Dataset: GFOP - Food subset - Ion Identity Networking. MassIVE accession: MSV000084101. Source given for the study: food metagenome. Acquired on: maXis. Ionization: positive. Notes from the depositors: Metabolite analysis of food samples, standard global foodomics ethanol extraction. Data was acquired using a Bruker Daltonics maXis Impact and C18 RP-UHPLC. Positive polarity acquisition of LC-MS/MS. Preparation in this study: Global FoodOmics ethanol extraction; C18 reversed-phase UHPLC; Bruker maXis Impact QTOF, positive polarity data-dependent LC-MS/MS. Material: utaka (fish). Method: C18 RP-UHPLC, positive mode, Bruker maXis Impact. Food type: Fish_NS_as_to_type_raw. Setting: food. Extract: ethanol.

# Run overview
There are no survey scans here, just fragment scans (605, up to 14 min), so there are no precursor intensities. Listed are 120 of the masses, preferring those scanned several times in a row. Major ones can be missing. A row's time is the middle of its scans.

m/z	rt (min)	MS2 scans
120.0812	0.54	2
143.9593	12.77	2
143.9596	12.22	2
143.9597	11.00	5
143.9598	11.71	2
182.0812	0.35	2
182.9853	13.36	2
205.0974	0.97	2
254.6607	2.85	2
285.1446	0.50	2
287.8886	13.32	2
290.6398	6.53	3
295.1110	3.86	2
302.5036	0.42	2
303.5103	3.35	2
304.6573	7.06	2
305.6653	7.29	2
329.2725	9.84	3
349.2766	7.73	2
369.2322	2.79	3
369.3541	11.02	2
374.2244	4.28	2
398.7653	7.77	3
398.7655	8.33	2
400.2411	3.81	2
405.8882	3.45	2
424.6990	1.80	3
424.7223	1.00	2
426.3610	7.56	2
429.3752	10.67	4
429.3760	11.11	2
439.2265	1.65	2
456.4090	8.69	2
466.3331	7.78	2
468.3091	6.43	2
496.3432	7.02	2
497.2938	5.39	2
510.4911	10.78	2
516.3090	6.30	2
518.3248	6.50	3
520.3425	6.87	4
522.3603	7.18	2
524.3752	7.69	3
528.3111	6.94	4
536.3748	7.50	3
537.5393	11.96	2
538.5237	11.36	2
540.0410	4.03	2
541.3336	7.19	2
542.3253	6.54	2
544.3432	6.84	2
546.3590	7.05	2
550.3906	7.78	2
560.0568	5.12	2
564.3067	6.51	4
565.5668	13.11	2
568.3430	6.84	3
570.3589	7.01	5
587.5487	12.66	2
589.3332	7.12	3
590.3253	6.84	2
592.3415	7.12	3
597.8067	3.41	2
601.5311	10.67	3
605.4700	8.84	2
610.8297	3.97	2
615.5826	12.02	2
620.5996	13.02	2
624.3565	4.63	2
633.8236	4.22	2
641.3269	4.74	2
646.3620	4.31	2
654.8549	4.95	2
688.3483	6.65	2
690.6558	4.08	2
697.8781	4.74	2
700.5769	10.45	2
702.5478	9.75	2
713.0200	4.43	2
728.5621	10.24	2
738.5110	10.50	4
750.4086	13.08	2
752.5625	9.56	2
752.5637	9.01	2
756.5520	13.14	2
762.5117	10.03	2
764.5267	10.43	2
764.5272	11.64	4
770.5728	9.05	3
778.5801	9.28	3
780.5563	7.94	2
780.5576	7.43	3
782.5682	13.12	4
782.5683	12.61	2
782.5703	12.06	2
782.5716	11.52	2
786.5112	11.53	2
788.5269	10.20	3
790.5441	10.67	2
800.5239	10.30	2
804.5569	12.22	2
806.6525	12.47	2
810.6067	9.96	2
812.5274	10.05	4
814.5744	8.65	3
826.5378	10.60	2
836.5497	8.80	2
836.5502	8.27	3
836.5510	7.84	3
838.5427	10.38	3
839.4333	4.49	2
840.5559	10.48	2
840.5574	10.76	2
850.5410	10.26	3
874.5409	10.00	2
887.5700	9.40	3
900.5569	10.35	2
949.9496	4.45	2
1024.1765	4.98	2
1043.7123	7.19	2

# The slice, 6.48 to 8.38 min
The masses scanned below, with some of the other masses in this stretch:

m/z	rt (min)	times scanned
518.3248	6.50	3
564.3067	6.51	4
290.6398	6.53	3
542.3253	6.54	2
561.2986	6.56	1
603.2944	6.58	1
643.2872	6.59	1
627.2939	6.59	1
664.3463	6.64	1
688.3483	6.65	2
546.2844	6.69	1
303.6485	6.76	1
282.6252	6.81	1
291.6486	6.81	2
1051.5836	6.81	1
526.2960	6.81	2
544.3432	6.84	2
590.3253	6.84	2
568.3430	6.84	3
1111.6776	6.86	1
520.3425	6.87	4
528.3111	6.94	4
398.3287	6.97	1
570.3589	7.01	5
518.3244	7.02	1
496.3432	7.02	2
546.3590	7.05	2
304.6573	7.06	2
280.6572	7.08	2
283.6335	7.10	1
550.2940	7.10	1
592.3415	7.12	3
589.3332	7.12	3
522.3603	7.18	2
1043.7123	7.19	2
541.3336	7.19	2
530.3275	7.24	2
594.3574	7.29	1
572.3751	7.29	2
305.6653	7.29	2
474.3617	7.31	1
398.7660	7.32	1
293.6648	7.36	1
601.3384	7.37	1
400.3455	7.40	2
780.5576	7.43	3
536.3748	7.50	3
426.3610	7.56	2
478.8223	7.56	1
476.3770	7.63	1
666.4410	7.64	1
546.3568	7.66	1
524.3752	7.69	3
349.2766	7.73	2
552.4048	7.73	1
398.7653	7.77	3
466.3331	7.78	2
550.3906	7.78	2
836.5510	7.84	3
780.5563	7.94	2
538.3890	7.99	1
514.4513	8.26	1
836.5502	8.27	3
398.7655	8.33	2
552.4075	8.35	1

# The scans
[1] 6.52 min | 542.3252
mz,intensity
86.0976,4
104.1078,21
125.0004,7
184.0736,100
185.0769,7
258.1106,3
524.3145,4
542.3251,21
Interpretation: LPC 20:5, C28H48NO7P, [M+H]+; lysophosphatidylcholine by its class-specific fragments.
Annotated peaks: 542.3251: C28H49NO7P+ precursor; 524.3145: C28H47NO6P+; 184.0736: C5H15NO4P+; 125.0004: C2H6O4P+; 104.1078: C5H14NO+

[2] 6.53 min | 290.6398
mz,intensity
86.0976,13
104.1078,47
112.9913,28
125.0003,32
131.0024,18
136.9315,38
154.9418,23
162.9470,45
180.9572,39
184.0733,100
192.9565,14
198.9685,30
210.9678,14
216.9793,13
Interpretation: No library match. No formula scored well. Low-mass fragments fit 86.0976 C5H12N+.

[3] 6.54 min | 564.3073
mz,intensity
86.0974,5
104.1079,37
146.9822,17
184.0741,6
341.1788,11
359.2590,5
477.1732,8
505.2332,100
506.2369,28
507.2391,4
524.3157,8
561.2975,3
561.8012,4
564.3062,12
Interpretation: Elutes with scan 1, and the two masses fit one molecule, C28H48NO7P, as [M+H]+ there and [M+Na]+ here. Probably LPC 20:5, C28H48NO7P, as [M+Na]+. (p = 0.72).
Annotated peaks: 505.2332: C25H39NaO7P+; 146.9822: C2H5NaO4P+; 104.1079: C5H14NO+; 86.0974: C5H12N+

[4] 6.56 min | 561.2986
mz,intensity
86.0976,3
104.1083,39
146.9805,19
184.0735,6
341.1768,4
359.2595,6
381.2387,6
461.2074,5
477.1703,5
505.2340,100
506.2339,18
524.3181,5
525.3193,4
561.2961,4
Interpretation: Best ion formula, uncertain: C29H47NaO7P+. This ion alone may not settle the call. (p = 0.68).
Annotated peaks: 561.2961: C29H47NaO7P+ precursor; 505.2340: C25H39NaO7P+; 461.2074: C23H35NaO6P+

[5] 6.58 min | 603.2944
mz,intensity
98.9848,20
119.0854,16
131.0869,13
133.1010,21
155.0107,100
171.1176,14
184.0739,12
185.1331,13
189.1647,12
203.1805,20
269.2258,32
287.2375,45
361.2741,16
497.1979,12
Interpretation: Best ion formula, uncertain: C29H48O11P+. (p = 0.69).
Annotated peaks: 361.2741: C23H37O3+; 287.2375: C20H31O+; 269.2258: C20H29+; 203.1805: C15H23+; 189.1647: C14H21+; 185.1331: C14H17+; 171.1176: C13H15+; 155.0107: C3H8O5P+; 133.1010: C10H13+; 131.0869: C10H11+; 119.0854: C9H11+; 98.9848: H4O4P+

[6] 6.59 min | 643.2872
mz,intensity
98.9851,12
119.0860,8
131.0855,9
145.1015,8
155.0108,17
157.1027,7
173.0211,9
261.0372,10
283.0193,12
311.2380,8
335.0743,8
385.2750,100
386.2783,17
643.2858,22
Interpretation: A weak lead: LPI 20:4, C29H49O12P, [M+Na]+. A better scan would help confirm this. (p = 0.53).
Annotated peaks: 643.2858: C29H49NaO12P+ precursor; 157.1027: C12H13+; 119.0860: C9H11+

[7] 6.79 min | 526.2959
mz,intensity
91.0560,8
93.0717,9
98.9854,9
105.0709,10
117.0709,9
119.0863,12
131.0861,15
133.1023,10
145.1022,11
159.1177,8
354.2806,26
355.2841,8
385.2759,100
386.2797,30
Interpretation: lysophosphatidylethanolamine; LPE 22:6; C27H44NO7P; [M+H]+. Double-bond position and branching are not determined.
Annotated peaks: 385.2759: C25H37O3+; 159.1177: C12H15+; 145.1022: C11H13+; 133.1023: C10H13+; 131.0861: C10H11+; 119.0863: C9H11+; 117.0709: C9H9+; 105.0709: C8H9+; 98.9854: H4O4P+; 93.0717: C7H9+; 91.0560: C7H7+

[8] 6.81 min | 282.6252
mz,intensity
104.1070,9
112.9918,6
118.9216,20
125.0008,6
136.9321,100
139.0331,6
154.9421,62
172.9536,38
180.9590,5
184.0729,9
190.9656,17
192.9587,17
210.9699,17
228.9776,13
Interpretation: Likely inorganic or metal-containing ion. (p = 0.80)

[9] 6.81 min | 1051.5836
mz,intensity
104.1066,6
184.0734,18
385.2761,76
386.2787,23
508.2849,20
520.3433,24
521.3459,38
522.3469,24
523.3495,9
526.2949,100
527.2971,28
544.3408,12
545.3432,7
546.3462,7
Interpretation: Elutes with scan 7, and together they fit one molecule, C27H44NO7P, as [M+H]+ there and [2M+H]+ here. That would make the ion C54H89N2O14P2+.

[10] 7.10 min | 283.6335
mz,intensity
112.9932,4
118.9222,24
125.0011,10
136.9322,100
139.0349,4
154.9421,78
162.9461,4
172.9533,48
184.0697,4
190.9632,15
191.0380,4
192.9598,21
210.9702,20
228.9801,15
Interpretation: Likely inorganic or metal-containing ion. (p = 0.80)

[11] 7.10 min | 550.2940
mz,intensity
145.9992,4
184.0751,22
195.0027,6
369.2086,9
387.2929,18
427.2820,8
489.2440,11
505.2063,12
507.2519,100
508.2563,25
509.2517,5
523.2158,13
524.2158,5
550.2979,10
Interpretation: Probably LPE 22:5, C27H46NO7P, as [M+Na]+. (p = 0.77).
Annotated peaks: 550.2979: C27H46NNaO7P+ precursor; 507.2519: C25H41NaO7P+; 489.2440: C25H39NaO6P+; 145.9992: C2H6NNaO3P+

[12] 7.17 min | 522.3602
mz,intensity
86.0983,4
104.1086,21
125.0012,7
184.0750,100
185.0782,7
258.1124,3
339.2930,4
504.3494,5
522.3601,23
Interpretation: [M+H]+ of LPC 18:1, C26H52NO7P (rule-based lipid annotation).
Annotated peaks: 522.3601: C26H53NO7P+ precursor; 504.3494: C26H51NO6P+; 339.2930: C21H39O3+; 125.0012: C2H6O4P+; 104.1086: C5H14NO+

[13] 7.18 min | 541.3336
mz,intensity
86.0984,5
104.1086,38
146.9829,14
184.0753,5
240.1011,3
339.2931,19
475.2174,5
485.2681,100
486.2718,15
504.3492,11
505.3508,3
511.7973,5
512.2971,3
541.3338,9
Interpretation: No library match. No formula scored well. Precursor loses C4H8 to 485.2681. Low-mass fragments fit 104.1086 C5H14NO+, 86.0984 C5H12N+.

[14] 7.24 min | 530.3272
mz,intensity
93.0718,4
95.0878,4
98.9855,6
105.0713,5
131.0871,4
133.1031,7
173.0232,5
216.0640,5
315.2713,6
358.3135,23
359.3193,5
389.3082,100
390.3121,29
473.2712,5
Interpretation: Probably LPE 22:4, C27H48NO7P, as [M+H]+. (p = 0.82).
Annotated peaks: 473.2712: C24H42O7P+; 389.3082: C25H41O3+; 358.3135: C24H40NO+; 315.2713: C22H35O+; 216.0640: C5H15NO6P+; 133.1031: C10H13+; 131.0871: C10H11+; 105.0713: C8H9+; 98.9855: H4O4P+; 95.0878: C7H11+; 93.0718: C7H9+

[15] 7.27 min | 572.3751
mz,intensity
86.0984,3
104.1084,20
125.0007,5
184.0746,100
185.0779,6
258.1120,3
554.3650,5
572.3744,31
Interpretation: lysophosphatidylcholine; LPC 22:4; C30H54NO7P; [M+H]+. Double-bond position and branching are not determined.
Annotated peaks: 572.3744: C30H55NO7P+ precursor; 554.3650: C30H53NO6P+; 184.0746: C5H15NO4P+; 125.0007: C2H6O4P+; 104.1084: C5H14NO+

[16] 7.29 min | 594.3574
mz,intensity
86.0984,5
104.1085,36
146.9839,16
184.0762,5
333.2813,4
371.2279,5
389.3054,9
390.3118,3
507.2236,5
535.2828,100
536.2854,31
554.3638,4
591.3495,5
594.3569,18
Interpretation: Appears at about the same time as scan 15, and together they fit one molecule, C30H54NO7P, as [M+H]+ there and [M+Na]+ here. A weak lead: LPC 22:4, C30H54NO7P, [M+Na]+. (p = 0.52).
Annotated peaks: 535.2828: C27H45NaO7P+; 104.1085: C5H14NO+; 86.0984: C5H12N+

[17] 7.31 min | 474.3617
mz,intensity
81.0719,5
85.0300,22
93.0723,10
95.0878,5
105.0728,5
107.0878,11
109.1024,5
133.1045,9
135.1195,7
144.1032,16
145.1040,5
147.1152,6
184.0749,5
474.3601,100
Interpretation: Ion formula C29H48NO4+; adduct and structure open. (p = 0.96).
Annotated peaks: 474.3601: C29H48NO4+ precursor; 144.1032: C7H14NO2+; 135.1195: C10H15+; 109.1024: C8H13+; 107.0878: C8H11+; 95.0878: C7H11+; 93.0723: C7H9+; 85.0300: C4H5O2+; 81.0719: C6H9+

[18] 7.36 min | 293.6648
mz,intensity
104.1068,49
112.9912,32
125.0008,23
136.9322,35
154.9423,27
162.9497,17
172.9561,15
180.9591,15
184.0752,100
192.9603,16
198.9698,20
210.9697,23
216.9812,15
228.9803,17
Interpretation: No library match. No formula scored well.

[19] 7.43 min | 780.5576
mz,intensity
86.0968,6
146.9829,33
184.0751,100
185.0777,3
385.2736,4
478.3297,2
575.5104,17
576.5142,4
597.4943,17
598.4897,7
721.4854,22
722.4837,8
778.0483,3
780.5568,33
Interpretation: Best ion formula, uncertain: C42H80NNaO8P+. (p = 0.62). Likely class: Glycerophospholipids.
Annotated peaks: 780.5568: C42H80NNaO8P+ precursor; 722.4837: C38H70NNaO8P+; 721.4854: C39H71NaO8P+; 146.9829: C2H5NaO4P+; 86.0968: C5H12N+

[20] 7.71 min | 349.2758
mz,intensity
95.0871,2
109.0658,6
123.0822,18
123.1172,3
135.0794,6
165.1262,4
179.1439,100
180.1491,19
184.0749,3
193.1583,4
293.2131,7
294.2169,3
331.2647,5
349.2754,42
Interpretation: Ion formula C22H37O3+; adduct and structure open. (p = 1.00).
Annotated peaks: 349.2754: C22H37O3+ precursor; 331.2647: C22H35O2+; 293.2131: C18H29O3+; 179.1439: C12H19O+; 123.0822: C8H11O+; 109.0658: C7H9O+

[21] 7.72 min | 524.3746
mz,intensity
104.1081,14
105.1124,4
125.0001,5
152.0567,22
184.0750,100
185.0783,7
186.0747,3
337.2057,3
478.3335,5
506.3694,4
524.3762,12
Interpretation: Level 3: LPC 18:0 | C26H54NO7P | [M+H]+. Branching and the place of the chain on the backbone are not determined.
Annotated peaks: 524.3762: C26H55NO7P+ precursor; 506.3694: C26H53NO6P+; 478.3335: C24H49NO6P+; 125.0001: C2H6O4P+; 104.1081: C5H14NO+

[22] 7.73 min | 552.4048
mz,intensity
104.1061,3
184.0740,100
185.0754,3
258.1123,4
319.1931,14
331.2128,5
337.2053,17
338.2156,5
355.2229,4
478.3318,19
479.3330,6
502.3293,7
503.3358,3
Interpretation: Likely formula C28H58NO7P ([M+H]+, ion C28H59NO7P+). (p = 0.95). Likely class: Glycerophospholipids.
Annotated peaks: 478.3318: C24H49NO6P+; 338.2156: C15H33NO5P+; 184.0740: C5H15NO4P+
Possible structures (probability): CCCCCCCCCCCCCCCC(=O)OC(COCCCC)COP(=O)(O)OCC[N+](C)(C)C as [M+H]+ (0.09); CC(C)CCCCCCCCCCCCCC(C)CC(=O)OCC(O)COP(=O)([O-])OCC[N+](C)(C)C as [M+H]+ (0.08); CCCCCCCCCCCCCCCC(=O)OCC(COP(=O)([O-])OCC[N+](C)(C)C)OCCCC as [M+H]+ (in silico) (0.04); other (0.79)

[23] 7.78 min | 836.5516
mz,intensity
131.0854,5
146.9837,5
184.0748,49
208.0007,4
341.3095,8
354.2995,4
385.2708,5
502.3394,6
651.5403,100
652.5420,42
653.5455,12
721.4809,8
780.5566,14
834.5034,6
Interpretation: Likely formula C46H78NO10P ([M+H]+, ion C46H79NO10P+). (p = 0.95).
Annotated peaks: 780.5566: C44H79NO8P+; 354.2995: C21H40NO3+; 341.3095: C21H41O3+; 208.0007: C5H7NO6P+; 184.0748: C5H15NO4P+; 146.9837: C4H4O4P+; 131.0854: C10H11+

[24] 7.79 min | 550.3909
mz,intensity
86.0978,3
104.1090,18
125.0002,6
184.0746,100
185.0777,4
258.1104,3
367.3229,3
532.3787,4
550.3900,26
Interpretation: LPC 20:1, C28H56NO7P, [M+H]+; lysophosphatidylcholine by its class-specific fragments.
Annotated peaks: 550.3900: C28H57NO7P+ precursor; 532.3787: C28H55NO6P+; 184.0746: C5H15NO4P+; 125.0002: C2H6O4P+; 104.1090: C5H14NO+

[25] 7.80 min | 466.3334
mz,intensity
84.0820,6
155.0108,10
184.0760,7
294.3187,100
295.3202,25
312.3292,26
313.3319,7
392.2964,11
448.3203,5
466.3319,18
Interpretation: Likely formula C23H48NO6P ([M+H]+, ion C23H49NO6P+). (p = 0.98).
Annotated peaks: 466.3319: C23H49NO6P+ precursor; 448.3203: C23H47NO5P+; 392.2964: C20H43NO4P+; 312.3292: C20H42NO+; 294.3187: C20H40N+; 155.0108: C3H8O5P+; 84.0820: C5H10N+
Possible structures for C23H48NO6P [M+H]+ (probability): CCCCCCCCC=CCCCCCCCCNCCOP(=O)(O)OCC(O)CO (in silico) (0.09); other (0.91)

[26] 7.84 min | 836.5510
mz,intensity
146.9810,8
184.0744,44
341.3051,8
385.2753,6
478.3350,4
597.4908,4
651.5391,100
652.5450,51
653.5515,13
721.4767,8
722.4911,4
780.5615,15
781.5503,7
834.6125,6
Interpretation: Likely formula C46H78NO10P ([M+H]+, ion C46H79NO10P+). (p = 0.95).
Annotated peaks: 781.5503: C44H78O9P+; 341.3051: C21H41O3+; 184.0744: C5H15NO4P+

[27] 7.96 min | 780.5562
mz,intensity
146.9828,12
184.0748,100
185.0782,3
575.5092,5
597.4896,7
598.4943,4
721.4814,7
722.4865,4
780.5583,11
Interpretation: Best ion formula, uncertain: C42H80NNaO8P+. (p = 0.62).
Annotated peaks: 780.5583: C42H80NNaO8P+ precursor; 722.4865: C38H70NNaO8P+; 721.4814: C39H71NaO8P+; 146.9828: C2H5NaO4P+

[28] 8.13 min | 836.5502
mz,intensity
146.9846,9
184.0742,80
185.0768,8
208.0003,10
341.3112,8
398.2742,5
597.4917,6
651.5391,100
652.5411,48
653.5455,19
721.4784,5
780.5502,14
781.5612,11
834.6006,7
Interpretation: Likely formula C46H78NO10P ([M+H]+, ion C46H79NO10P+). (p = 0.95). Likely class: Glycerophospholipids.
Annotated peaks: 780.5502: C44H79NO8P+; 208.0003: C5H7NO6P+; 184.0742: C5H15NO4P+; 146.9846: C4H4O4P+

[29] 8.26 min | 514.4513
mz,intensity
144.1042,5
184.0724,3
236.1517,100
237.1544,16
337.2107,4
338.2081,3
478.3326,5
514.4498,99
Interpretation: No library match. Tentative formulas, best first: C30H60NO5+ 0.50. Under C30H60NO5+: fragments: 236.1517 C10H22NO5+, 144.1042 C7H14NO2+.

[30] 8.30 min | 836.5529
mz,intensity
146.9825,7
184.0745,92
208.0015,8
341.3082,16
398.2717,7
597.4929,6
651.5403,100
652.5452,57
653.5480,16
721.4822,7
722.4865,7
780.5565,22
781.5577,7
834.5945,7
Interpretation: Likely formula C46H78NO10P ([M+H]+, ion C46H79NO10P+). (p = 0.95).
Annotated peaks: 780.5565: C44H79NO8P+; 721.4822: C41H70O8P+; 341.3082: C21H41O3+; 208.0015: C5H7NO6P+; 184.0745: C5H15NO4P+

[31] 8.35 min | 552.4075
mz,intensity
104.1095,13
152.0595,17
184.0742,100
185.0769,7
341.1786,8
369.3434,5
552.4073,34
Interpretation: Likely formula C28H58NO7P ([M+H]+, ion C28H59NO7P+). (p = 0.93).
Annotated peaks: 552.4073: C28H59NO7P+ precursor; 341.1786: C14H30O7P+; 184.0742: C5H15NO4P+; 104.1095: C5H14NO+

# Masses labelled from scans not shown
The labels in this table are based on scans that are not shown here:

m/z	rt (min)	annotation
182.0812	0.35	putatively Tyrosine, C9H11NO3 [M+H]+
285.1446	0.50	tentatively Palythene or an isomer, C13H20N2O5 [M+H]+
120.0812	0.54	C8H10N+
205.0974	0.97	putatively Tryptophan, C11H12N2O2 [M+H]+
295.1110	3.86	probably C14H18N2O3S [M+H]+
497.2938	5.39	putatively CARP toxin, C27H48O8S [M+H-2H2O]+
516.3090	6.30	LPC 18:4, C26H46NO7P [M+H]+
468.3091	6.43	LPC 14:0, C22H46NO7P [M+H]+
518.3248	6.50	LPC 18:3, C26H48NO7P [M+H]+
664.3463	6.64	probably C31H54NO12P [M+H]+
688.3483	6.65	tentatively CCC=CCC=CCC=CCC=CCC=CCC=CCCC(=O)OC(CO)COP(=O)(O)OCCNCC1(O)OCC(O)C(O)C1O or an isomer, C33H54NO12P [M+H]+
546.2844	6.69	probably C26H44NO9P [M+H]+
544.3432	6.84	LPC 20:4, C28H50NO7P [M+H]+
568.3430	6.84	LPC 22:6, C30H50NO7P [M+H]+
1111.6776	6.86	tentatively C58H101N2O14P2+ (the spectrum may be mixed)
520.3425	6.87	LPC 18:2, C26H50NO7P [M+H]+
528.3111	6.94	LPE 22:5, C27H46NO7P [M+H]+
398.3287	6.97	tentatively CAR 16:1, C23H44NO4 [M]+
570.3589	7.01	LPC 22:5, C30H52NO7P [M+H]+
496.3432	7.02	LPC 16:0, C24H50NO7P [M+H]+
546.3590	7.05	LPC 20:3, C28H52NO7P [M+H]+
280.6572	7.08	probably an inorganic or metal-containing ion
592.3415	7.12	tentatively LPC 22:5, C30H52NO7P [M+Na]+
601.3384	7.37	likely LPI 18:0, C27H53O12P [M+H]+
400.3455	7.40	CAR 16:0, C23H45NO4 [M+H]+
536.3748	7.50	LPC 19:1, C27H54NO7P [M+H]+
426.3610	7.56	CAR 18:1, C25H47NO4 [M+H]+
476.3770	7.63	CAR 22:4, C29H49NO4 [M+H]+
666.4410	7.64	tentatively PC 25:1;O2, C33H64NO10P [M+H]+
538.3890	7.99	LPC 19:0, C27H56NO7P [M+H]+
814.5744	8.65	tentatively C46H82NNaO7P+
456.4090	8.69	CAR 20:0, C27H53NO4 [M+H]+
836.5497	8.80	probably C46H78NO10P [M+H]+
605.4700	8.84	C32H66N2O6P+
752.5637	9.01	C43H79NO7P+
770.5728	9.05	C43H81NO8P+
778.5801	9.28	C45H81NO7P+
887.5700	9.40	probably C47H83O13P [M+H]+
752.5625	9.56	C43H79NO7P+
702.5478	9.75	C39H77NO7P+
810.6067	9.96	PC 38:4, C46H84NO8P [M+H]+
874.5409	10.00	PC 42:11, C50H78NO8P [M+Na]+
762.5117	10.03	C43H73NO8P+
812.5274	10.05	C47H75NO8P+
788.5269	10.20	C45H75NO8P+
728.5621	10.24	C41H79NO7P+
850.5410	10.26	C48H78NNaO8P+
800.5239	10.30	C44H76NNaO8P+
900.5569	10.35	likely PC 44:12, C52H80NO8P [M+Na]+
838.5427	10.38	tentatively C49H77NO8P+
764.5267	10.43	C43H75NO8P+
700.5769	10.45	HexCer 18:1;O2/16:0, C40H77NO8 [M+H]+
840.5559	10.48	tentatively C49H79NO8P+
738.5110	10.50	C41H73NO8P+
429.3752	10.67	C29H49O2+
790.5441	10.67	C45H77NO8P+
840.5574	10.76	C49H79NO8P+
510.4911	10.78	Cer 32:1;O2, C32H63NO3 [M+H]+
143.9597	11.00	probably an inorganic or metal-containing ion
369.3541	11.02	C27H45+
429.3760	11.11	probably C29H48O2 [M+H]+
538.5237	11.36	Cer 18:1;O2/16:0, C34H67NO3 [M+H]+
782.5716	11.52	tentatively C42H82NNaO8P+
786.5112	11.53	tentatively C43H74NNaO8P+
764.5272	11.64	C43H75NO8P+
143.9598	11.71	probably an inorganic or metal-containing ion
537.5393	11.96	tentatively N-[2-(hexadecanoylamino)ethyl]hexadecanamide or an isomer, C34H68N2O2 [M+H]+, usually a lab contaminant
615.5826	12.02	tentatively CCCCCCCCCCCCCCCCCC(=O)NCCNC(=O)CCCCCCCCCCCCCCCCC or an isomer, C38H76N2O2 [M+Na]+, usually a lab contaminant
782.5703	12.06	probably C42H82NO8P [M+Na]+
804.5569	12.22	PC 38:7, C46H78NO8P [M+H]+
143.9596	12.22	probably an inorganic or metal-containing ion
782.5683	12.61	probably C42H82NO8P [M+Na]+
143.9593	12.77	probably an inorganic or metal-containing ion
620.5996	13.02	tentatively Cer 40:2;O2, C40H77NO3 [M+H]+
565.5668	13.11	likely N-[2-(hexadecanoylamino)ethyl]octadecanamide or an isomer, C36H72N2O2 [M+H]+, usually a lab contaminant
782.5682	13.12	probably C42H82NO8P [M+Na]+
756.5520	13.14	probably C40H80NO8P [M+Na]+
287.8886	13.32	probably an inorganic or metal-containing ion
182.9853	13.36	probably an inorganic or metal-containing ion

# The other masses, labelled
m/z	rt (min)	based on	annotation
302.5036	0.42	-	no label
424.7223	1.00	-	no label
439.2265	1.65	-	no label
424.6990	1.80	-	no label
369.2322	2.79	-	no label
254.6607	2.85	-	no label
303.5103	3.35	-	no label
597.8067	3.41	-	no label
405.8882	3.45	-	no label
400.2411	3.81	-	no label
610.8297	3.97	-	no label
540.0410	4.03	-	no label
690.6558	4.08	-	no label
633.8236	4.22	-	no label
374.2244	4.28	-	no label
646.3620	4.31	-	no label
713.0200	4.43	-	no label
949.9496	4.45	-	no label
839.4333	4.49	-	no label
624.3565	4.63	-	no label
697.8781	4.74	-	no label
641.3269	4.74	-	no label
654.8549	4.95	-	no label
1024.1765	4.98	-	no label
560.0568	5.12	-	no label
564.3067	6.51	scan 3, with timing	probably [M+Na]+ of the molecule that gives 542.3253 (LPC 20:5)
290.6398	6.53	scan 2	no label
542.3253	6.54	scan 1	LPC 20:5, C28H48NO7P [M+H]+
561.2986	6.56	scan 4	tentatively C29H47NaO7P+
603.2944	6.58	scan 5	tentatively C29H48O11P+
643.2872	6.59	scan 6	tentatively LPI 20:4, C29H49O12P [M+Na]+
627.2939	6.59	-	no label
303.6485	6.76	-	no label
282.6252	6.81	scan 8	probably an inorganic or metal-containing ion
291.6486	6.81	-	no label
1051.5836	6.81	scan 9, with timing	probably [2M+H]+ of the molecule that gives 526.2960 (LPE 22:6)
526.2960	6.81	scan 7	LPE 22:6, C27H44NO7P [M+H]+
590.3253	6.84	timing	probably [M+Na]+ of the molecule that gives 568.3430 (LPC 22:6)
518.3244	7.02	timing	probably [M+Na]+ of the molecule that gives 496.3432 (LPC 16:0)
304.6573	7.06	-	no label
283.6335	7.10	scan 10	probably an inorganic or metal-containing ion
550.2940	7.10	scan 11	likely LPE 22:5, C27H46NO7P [M+Na]+
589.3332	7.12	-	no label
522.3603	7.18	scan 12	LPC 18:1, C26H52NO7P [M+H]+
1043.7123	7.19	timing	probably [2M+H]+ of the molecule that gives 522.3603 (LPC 18:1)
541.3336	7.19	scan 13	no label
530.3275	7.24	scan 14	likely LPE 22:4, C27H48NO7P [M+H]+
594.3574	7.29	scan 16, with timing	probably [M+Na]+ of the molecule that gives 572.3751 (LPC 22:4)
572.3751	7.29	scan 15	LPC 22:4, C30H54NO7P [M+H]+
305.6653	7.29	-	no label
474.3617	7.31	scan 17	C29H48NO4+
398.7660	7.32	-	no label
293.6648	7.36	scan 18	no label
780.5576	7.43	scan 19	tentatively C42H80NNaO8P+
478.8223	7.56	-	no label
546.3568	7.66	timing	probably [M+Na]+ of the molecule that gives 524.3752 (LPC 18:0)
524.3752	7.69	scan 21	LPC 18:0, C26H54NO7P [M+H]+
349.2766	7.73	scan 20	C22H37O3+
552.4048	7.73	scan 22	probably C28H58NO7P [M+H]+
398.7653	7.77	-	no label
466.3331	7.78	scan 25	probably C23H48NO6P [M+H]+
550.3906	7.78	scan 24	LPC 20:1, C28H56NO7P [M+H]+
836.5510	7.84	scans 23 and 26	probably C46H78NO10P [M+H]+
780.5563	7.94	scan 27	tentatively C42H80NNaO8P+
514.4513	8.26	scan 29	no label
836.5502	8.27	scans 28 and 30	probably C46H78NO10P [M+H]+
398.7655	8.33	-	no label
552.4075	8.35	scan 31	probably C28H58NO7P [M+H]+
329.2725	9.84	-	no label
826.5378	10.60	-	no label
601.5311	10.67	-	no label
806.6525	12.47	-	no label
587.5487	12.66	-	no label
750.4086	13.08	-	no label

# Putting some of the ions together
- At 6.54 min, 2 masses probably come from one molecule, LPC 20:5 (C28H48NO7P): 542.3253 [M+H]+ and 564.3067 [M+Na]+.
- At 6.81 min, 2 masses probably come from one molecule, LPE 22:6 (C27H44NO7P): 526.2960 [M+H]+ and 1051.5836 [2M+H]+.
- At 6.84 min, 2 masses probably come from one molecule, LPC 22:6 (C30H50NO7P): 568.3430 [M+H]+ and 590.3253 [M+Na]+.
- At 7.02 min, 2 masses probably come from one molecule, LPC 16:0 (C24H50NO7P): 496.3432 [M+H]+ and 518.3244 [M+Na]+.
- At 7.18 min, 2 masses probably come from one molecule, LPC 18:1 (C26H52NO7P): 522.3603 [M+H]+ and 1043.7123 [2M+H]+.
- At 7.29 min, 2 masses probably come from one molecule, LPC 22:4 (C30H54NO7P): 572.3751 [M+H]+ and 594.3574 [M+Na]+.
- At 7.69 min, 2 masses probably come from one molecule, LPC 18:0 (C26H54NO7P): 524.3752 [M+H]+ and 546.3568 [M+Na]+.